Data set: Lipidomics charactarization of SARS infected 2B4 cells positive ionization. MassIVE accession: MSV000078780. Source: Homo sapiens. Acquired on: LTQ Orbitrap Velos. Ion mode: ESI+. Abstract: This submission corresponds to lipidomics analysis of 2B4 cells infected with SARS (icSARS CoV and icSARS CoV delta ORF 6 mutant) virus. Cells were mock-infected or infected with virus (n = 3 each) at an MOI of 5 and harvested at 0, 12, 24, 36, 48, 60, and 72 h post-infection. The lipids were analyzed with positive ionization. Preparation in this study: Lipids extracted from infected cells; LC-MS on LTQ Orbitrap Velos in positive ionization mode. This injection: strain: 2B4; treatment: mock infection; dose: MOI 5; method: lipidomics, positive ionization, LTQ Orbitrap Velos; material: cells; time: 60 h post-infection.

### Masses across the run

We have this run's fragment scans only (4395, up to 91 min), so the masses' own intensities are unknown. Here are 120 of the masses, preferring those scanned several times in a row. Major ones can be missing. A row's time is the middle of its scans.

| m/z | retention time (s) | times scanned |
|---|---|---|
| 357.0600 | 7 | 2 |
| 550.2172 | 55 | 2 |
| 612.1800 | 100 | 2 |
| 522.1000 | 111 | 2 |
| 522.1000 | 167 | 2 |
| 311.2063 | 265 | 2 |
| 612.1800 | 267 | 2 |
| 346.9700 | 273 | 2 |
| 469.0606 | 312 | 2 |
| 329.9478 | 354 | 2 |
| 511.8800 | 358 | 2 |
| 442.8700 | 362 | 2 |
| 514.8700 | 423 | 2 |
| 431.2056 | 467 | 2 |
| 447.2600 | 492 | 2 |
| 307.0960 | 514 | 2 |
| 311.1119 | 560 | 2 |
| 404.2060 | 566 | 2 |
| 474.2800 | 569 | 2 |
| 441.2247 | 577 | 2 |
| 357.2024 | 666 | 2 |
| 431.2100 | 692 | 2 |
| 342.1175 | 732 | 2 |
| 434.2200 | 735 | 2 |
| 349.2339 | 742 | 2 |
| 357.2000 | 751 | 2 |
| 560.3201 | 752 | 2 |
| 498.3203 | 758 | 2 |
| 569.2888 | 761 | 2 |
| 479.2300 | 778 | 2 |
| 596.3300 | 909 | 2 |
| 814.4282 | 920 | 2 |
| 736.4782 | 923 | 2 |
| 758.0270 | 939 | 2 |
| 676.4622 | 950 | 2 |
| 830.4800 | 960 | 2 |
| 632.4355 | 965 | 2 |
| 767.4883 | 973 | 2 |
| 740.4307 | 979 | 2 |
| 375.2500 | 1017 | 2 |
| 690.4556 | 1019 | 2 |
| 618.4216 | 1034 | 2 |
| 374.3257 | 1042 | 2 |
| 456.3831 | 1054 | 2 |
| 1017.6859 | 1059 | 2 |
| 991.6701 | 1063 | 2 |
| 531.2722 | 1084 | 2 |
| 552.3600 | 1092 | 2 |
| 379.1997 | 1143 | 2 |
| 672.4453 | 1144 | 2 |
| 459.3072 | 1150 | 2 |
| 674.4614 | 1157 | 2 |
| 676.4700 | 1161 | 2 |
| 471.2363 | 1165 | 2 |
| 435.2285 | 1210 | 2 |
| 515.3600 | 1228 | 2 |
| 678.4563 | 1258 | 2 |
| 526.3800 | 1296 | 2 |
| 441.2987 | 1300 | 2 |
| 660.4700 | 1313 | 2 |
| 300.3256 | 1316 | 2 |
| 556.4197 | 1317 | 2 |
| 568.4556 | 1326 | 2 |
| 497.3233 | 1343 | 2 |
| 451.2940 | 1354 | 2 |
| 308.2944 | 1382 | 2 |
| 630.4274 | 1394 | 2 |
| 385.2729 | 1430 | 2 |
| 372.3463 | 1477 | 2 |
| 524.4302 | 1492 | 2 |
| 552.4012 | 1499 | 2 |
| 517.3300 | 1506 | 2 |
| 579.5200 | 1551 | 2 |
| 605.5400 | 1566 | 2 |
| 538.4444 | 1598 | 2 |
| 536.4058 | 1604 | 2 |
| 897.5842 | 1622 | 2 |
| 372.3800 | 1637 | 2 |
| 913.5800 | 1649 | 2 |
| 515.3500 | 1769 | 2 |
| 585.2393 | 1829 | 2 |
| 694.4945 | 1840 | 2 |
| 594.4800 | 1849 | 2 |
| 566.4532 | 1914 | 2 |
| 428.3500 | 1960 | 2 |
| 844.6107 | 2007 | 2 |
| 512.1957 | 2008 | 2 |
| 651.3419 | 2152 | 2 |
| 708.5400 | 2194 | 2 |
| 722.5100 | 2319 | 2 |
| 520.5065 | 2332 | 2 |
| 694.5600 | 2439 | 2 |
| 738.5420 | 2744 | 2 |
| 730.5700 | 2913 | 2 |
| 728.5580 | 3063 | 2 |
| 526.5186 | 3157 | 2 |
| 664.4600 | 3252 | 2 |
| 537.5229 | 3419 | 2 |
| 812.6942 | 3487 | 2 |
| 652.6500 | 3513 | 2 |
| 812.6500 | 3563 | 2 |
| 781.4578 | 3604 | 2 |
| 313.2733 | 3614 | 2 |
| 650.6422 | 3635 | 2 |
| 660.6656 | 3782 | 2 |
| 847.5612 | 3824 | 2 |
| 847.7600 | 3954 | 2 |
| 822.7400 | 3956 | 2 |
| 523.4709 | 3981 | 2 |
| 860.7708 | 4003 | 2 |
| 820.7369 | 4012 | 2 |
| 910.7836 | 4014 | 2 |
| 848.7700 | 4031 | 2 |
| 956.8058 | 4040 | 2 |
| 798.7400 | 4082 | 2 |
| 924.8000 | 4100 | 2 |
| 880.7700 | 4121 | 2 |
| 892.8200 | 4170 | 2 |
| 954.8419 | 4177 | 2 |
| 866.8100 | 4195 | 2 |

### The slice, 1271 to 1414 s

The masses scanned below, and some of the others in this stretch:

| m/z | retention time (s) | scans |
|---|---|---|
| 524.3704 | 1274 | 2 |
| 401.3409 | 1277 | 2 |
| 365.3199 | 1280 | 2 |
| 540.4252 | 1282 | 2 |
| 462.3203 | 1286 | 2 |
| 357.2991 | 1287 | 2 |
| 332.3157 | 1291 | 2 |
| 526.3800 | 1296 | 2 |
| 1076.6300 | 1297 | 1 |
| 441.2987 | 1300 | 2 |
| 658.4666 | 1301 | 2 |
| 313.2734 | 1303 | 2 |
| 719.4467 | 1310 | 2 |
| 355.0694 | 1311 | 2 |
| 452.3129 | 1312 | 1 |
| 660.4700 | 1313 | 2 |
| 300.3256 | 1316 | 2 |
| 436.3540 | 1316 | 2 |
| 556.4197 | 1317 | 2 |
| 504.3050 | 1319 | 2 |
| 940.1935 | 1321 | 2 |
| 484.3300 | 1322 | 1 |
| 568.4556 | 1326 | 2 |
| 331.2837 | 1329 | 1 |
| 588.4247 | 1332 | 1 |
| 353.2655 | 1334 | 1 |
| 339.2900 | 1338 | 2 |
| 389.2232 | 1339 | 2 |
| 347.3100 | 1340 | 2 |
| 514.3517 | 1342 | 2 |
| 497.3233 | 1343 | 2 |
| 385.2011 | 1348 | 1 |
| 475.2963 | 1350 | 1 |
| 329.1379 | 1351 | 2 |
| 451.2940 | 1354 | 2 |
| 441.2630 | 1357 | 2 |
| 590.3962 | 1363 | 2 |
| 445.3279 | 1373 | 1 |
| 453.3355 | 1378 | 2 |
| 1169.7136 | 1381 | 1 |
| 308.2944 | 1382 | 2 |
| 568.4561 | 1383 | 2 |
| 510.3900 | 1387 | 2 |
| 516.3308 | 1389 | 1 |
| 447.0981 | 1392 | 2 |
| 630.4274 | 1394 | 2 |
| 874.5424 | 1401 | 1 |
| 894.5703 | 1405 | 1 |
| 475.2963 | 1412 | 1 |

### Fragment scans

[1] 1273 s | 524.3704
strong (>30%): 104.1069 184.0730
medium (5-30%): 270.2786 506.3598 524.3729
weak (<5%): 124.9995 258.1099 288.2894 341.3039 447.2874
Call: Fragments are those of a lysophosphatidylcholine. Mass fits LPC 18:0, C26H54NO7P, as [M+H]+.
Peak formulas, by exact mass: m/z 104.1069 C5H14NO+ | m/z 184.0730 C5H15NO4P+ | m/z 270.2786 C17H36NO+ | m/z 506.3598 C26H53NO6P+ (loss of H2O) | m/z 524.3729 C26H55NO7P+ (precursor)

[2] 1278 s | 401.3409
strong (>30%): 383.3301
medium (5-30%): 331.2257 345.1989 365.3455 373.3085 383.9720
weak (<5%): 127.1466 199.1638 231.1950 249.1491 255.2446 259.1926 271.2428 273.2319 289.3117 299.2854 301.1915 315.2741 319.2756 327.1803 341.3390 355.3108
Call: Likely formula C27H44O2 ([M+H]+, ion C27H45O2+). (p = 0.81). Likely class: Steroids and steroid derivatives.
Structure candidates for C27H44O2 [M+H]+, most likely first: CC(C)CCCC(C)C1CCC2C3=C(CCC21C)C1(C)CCC(O)CC1CC3=O 22% | CC(C)CCCC(C)C1CCC2=C3C(=O)CC4CC(O)CCC4(C)C3CCC21C 11% | CC(C)CCCC(C)C1CCC2C3=C(C(=O)CC21C)C1(C)CCC(O)CC1CC3 9% | Colestolone, CC(C)CCCC(C)C1CC(=O)C2=C3CCC4CC(O)CCC4(C)C3CCC21C 8% | other 50%
Peak formulas, by exact mass: m/z 373.3085 C25H41O2+ (loss of C2H4) | m/z 383.3301 C27H43O+ (loss of H2O)

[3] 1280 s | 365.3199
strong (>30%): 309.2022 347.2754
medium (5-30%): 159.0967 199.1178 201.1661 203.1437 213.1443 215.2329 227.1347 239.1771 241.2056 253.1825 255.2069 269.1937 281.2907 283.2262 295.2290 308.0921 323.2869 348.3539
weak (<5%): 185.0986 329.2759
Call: Tentative composition C27H41+. May be an in-source fragment. Some main peaks are unassigned, so the spectrum may be mixed.

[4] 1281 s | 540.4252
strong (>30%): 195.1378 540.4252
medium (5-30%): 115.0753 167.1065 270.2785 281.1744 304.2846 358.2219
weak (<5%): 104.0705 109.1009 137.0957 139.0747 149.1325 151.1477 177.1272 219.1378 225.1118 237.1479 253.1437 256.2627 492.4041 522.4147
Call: Tentative composition C31H58NO6+. (p = 0.88).
Peak formulas, by exact mass: m/z 104.0705 C4H10NO2+ | m/z 109.1009 C8H13+ | m/z 115.0753 C6H11O2+ | m/z 137.0957 C9H13O+ | m/z 149.1325 C11H17+ | m/z 167.1065 C10H15O2+ | m/z 177.1272 C12H17O+ | m/z 195.1378 C12H19O2+ | m/z 225.1118 C12H17O4+ | m/z 237.1479 C14H21O3+ | m/z 253.1437 C14H21O4+ | m/z 256.2627 C16H34NO+ | m/z 270.2785 C17H36NO+ | m/z 281.1744 C16H25O4+ | m/z 304.2846 C17H38NO3+ | m/z 358.2219 C18H32NO6+ | m/z 492.4041 C30H54NO4+ (loss of CH4O2) | m/z 540.4252 C31H58NO6+ (precursor)

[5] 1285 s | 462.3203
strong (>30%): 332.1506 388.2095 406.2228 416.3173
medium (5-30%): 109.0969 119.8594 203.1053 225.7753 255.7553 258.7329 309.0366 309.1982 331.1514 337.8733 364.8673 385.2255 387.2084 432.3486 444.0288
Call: Tentative composition C27H44NO5+. A better scan would help confirm this.

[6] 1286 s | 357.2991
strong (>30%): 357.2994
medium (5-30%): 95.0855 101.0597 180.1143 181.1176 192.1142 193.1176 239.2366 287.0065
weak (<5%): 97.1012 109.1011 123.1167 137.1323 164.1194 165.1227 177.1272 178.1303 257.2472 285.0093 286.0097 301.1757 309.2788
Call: Tentative composition C21H41O4+. (p = 0.70).
Structure candidates for C21H40O4 [M+H]+, most likely first: CCCCCCCCCCCCCCCC(=O)OCC1(CO)COC1 (in silico) 11% | other 89%
Peak formulas, by exact mass: m/z 95.0855 C7H11+ | m/z 97.1012 C7H13+ | m/z 101.0597 C5H9O2+ | m/z 109.1011 C8H13+ | m/z 123.1167 C9H15+ | m/z 137.1323 C10H17+ | m/z 164.1194 C11H16O+• | m/z 177.1272 C12H17O+ | m/z 180.1143 C11H16O2+• | m/z 239.2366 C16H31O+ | m/z 257.2472 C16H33O2+ | m/z 309.2788 C20H37O2+ (loss of CH4O2) | m/z 357.2994 C21H41O4+ (precursor)

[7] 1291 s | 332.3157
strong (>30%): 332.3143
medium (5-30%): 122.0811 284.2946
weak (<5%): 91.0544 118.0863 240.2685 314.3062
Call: Tentative composition C19H42NO3+. (p = 0.62).
Peak formulas, by exact mass: m/z 91.0544 C7H7+ | m/z 118.0863 C5H12NO2+ | m/z 122.0811 C4H12NO3+ | m/z 240.2685 C16H34N+ (loss of C3H8O3) | m/z 284.2946 C18H38NO+ (loss of CH4O2) | m/z 314.3062 C19H40NO2+ (loss of H2O) | m/z 332.3143 C19H42NO3+ (precursor)

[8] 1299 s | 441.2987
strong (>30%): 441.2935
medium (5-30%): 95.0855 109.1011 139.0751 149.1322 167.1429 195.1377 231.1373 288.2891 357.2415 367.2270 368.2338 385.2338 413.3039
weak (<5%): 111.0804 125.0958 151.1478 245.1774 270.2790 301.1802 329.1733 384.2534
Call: Losses from the precursor: CO to 413.3039. By mass alone: 167.1429 C11H19O+, 151.1478 C11H19+, 149.1322 C11H17+, 111.0804 C7H11O+, 109.1011 C8H13+, 95.0855 C7H11+. No confident formula. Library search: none.

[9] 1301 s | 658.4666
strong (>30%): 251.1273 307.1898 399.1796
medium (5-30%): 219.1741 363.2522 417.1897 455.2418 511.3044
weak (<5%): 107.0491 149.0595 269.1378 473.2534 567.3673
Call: Likely formula C39H60O7 ([M+NH4]+, ion C39H64NO7+). (p = 0.91). Likely class: Benzene and substituted derivatives.
Structure candidates for C39H60O7 [M+NH4]+, most likely first: CC(CO)(COC(=O)CCc1cc(C(C)(C)C)c(O)c(C(C)(C)C)c1)COC(=O)CCc1cc(C(C)(C)C)c(O)c(C(C)(C)C)c1 (in silico) 16% | other 84%
Peak formulas, by exact mass: m/z 219.1741 C15H23O+ | m/z 251.1273 C14H19O4+ | m/z 307.1898 C18H27O4+ | m/z 363.2522 C22H35O4+ | m/z 417.1897 C23H29O7+

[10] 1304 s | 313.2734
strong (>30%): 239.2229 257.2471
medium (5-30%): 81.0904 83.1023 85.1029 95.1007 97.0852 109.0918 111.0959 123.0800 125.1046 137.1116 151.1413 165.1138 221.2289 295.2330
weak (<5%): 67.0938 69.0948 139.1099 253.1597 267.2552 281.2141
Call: Tentative composition C19H37O3+. Some main peaks are unassigned, so the spectrum may be mixed.

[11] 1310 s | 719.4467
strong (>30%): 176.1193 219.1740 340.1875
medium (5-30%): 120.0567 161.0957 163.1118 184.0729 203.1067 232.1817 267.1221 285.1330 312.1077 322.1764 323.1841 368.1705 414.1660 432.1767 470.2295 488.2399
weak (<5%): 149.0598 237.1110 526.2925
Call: By mass alone: 163.1118 C11H15O+. Ranked ion formulas (unconfirmed): C39H63N2O10+, score 0.10. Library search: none.

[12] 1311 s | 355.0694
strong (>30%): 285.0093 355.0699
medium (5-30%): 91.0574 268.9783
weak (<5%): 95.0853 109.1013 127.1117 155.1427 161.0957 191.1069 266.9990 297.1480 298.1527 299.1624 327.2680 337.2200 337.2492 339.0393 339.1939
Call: Reads as siloxane background ion. (p = 0.95)

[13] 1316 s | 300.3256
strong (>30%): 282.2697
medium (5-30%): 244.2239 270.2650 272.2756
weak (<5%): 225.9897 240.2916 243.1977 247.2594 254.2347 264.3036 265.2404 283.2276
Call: The ion is C19H42NO+. A better scan would help confirm this. Some main peaks are unassigned, so the spectrum may be mixed.

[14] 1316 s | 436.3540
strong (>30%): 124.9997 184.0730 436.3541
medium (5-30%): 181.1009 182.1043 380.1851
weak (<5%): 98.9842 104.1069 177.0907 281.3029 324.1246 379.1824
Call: Likely formula C23H50NO4P ([M+H]+, ion C23H51NO4P+). (p = 0.81).
Structure candidates, most likely first: 2-[hydroxy(octadecoxy)phosphoryl]oxyethyl-trimethylazanium, CCCCCCCCCCCCCCCCCCOP(=O)([O-])OCC[N+](C)(C)C as [M+H]+ 48% | CCCCCCCCCCCCCCCCC(C)OP(=O)(O)OCC[N+](C)(C)C as [M+H]+ 5% | other 47%
Peak formulas, by exact mass: m/z 124.9997 C2H6O4P+ | m/z 184.0730 C5H15NO4P+ | m/z 436.3541 C23H51NO4P+ (precursor)

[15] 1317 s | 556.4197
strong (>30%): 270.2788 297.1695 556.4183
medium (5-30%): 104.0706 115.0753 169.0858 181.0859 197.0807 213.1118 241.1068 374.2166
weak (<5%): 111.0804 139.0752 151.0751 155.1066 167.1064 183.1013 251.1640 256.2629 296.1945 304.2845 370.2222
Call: Tentative composition C31H58NO7+. (p = 0.64).
Peak formulas, by exact mass: m/z 104.0706 C4H10NO2+ | m/z 115.0753 C6H11O2+ | m/z 155.1066 C9H15O2+ | m/z 169.0858 C9H13O3+ | m/z 181.0859 C10H13O3+ | m/z 183.1013 C10H15O3+ | m/z 197.0807 C10H13O4+ | m/z 213.1118 C11H17O4+ | m/z 241.1068 C12H17O5+ | m/z 270.2788 C17H36NO+ | m/z 297.1695 C16H25O5+ | m/z 304.2845 C17H38NO3+ | m/z 374.2166 C18H32NO7+ | m/z 556.4183 C31H58NO7+ (precursor)

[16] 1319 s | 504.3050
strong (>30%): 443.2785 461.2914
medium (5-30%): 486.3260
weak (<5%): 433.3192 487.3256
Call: The ion is C23H48NNaO7P+. A better scan would help confirm this.

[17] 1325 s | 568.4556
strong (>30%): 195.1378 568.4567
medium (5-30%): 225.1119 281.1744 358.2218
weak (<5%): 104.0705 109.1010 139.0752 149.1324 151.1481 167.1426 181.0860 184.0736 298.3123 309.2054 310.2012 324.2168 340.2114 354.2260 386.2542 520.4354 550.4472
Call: Tentative composition C33H62NO6+. (p = 0.54).
Peak formulas, by exact mass: m/z 104.0705 C4H10NO2+ | m/z 109.1010 C8H13+ | m/z 139.0752 C8H11O2+ | m/z 149.1324 C11H17+ | m/z 151.1481 C11H19+ | m/z 195.1378 C12H19O2+ | m/z 225.1119 C12H17O4+ | m/z 281.1744 C16H25O4+ | m/z 309.2054 C18H29O4+ | m/z 310.2012 C17H28NO4+ | m/z 358.2218 C18H32NO6+ | m/z 520.4354 C32H58NO4+ (loss of CH4O2) | m/z 550.4472 C33H60NO5+ (loss of H2O) | m/z 568.4567 C33H62NO6+ (precursor)

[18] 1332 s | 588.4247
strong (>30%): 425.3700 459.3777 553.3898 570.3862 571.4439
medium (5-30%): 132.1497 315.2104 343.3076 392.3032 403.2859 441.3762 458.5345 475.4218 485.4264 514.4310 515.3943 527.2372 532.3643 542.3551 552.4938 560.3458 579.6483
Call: Losses from the precursor: H2O + NH3 to 553.3898, C4H8 to 532.3643. By mass alone: 132.1497 C6H18N3+. No confident formula. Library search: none.

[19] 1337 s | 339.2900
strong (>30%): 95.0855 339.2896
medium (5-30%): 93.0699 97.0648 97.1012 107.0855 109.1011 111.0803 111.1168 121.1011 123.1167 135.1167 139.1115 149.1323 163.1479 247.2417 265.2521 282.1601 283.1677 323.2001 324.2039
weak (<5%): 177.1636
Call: Tentative composition C21H39O3+. (p = 0.79).
Peak formulas, by exact mass: m/z 93.0699 C7H9+ | m/z 95.0855 C7H11+ | m/z 97.0648 C6H9O+ | m/z 97.1012 C7H13+ | m/z 107.0855 C8H11+ | m/z 109.1011 C8H13+ | m/z 111.0803 C7H11O+ | m/z 111.1168 C8H15+ | m/z 121.1011 C9H13+ | m/z 123.1167 C9H15+ | m/z 135.1167 C10H15+ | m/z 139.1115 C9H15O+ | m/z 149.1323 C11H17+ | m/z 163.1479 C12H19+ | m/z 177.1636 C13H21+ | m/z 247.2417 C18H31+ (loss of C3H8O3) | m/z 265.2521 C18H33O+ (loss of C3H6O2) | m/z 339.2896 C21H39O3+ (precursor)

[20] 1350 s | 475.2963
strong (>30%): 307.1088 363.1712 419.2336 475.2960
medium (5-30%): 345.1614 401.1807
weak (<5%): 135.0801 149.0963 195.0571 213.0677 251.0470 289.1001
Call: Likely formula C28H43O4P ([M+H]+, ion C28H44O4P+). (p = 0.97). Likely class: Organic phosphoric acids and derivatives.
Structure candidates for C28H43O4P [M+H]+, most likely first: bis(2,4-ditert-butylphenyl) hydrogen phosphate, CC(C)(C)c1ccc(OP(=O)(O)Oc2ccc(C(C)(C)C)cc2C(C)(C)C)c(C(C)(C)C)c1 35% | other 65%
Peak formulas, by exact mass: m/z 251.0470 C12H12O4P+ | m/z 307.1088 C16H20O4P+ | m/z 345.1614 C20H26O3P+ | m/z 363.1712 C20H28O4P+ | m/z 419.2336 C24H36O4P+ (loss of C4H8) | m/z 475.2960 C28H44O4P+ (precursor)

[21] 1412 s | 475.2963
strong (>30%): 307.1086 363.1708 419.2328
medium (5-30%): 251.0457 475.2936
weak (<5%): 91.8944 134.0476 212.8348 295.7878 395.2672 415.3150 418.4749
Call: Likely formula C28H43O4P ([M+H]+, ion C28H44O4P+). (p = 0.98). Likely class: Organic phosphoric acids and derivatives.
Structure candidates for C28H43O4P [M+H]+, most likely first: bis(2,4-ditert-butylphenyl) hydrogen phosphate, CC(C)(C)c1ccc(OP(=O)(O)Oc2ccc(C(C)(C)C)cc2C(C)(C)C)c(C(C)(C)C)c1 35% | other 65%
Peak formulas, by exact mass: m/z 251.0457 C12H12O4P+ | m/z 307.1086 C16H20O4P+ | m/z 363.1708 C20H28O4P+ | m/z 419.2328 C24H36O4P+ (loss of C4H8) | m/z 475.2936 C28H44O4P+ (precursor)

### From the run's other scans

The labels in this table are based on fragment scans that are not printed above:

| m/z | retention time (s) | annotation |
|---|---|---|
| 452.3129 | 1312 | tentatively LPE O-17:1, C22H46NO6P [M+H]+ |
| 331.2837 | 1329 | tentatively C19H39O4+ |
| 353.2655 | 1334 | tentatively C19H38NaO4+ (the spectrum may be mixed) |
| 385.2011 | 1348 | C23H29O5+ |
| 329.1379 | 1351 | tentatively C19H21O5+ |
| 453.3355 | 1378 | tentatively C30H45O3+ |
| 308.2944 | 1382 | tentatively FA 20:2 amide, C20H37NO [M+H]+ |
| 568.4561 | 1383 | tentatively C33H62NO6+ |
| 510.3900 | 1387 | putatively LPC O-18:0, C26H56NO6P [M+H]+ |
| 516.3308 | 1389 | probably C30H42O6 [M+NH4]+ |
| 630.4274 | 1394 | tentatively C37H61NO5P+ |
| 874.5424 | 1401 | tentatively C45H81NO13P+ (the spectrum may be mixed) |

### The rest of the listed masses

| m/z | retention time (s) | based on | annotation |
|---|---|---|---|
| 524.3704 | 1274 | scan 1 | LPC 18:0, C26H54NO7P [M+H]+ |
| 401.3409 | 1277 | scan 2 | probably C27H44O2 [M+H]+ |
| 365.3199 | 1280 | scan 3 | tentatively C27H41+ (the spectrum may be mixed) |
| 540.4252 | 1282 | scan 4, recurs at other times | tentatively C31H58NO6+ (perhaps background, or a peak's tail) |
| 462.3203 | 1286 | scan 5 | tentatively C27H44NO5+ |
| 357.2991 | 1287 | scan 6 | tentatively C21H41O4+ |
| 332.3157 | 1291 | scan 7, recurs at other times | tentatively C19H42NO3+ (perhaps background, or a peak's tail) |
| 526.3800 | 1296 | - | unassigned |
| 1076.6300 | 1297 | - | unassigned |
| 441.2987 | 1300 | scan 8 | unassigned |
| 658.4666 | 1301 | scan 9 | probably C39H60O7 [M+NH4]+ |
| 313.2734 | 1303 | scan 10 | tentatively C19H37O3+ (the spectrum may be mixed) |
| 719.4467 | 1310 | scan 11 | unassigned |
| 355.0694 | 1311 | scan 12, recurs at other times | probably a siloxane background ion (perhaps background, or a peak's tail) |
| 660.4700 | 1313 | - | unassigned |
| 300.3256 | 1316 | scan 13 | probably C19H42NO+ (the spectrum may be mixed) |
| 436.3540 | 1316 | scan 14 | probably C23H50NO4P [M+H]+ |
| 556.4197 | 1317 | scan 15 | tentatively C31H58NO7+ |
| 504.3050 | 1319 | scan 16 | probably C23H48NNaO7P+ |
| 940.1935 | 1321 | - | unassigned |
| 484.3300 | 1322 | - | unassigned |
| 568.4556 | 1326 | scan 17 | tentatively C33H62NO6+ |
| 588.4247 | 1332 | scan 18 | unassigned |
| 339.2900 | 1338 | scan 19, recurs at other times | tentatively C21H39O3+ (perhaps background, or a peak's tail) |
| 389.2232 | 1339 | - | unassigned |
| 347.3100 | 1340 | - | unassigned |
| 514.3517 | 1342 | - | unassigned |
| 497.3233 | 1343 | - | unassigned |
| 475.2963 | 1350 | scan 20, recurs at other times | probably C28H43O4P [M+H]+ (perhaps background, or a peak's tail) |
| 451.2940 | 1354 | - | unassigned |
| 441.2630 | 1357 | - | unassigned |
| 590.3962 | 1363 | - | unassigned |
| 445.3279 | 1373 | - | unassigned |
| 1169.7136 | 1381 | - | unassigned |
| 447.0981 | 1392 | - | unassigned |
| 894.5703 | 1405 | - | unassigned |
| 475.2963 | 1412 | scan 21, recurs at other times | probably C28H43O4P [M+H]+ (perhaps background, or a peak's tail) |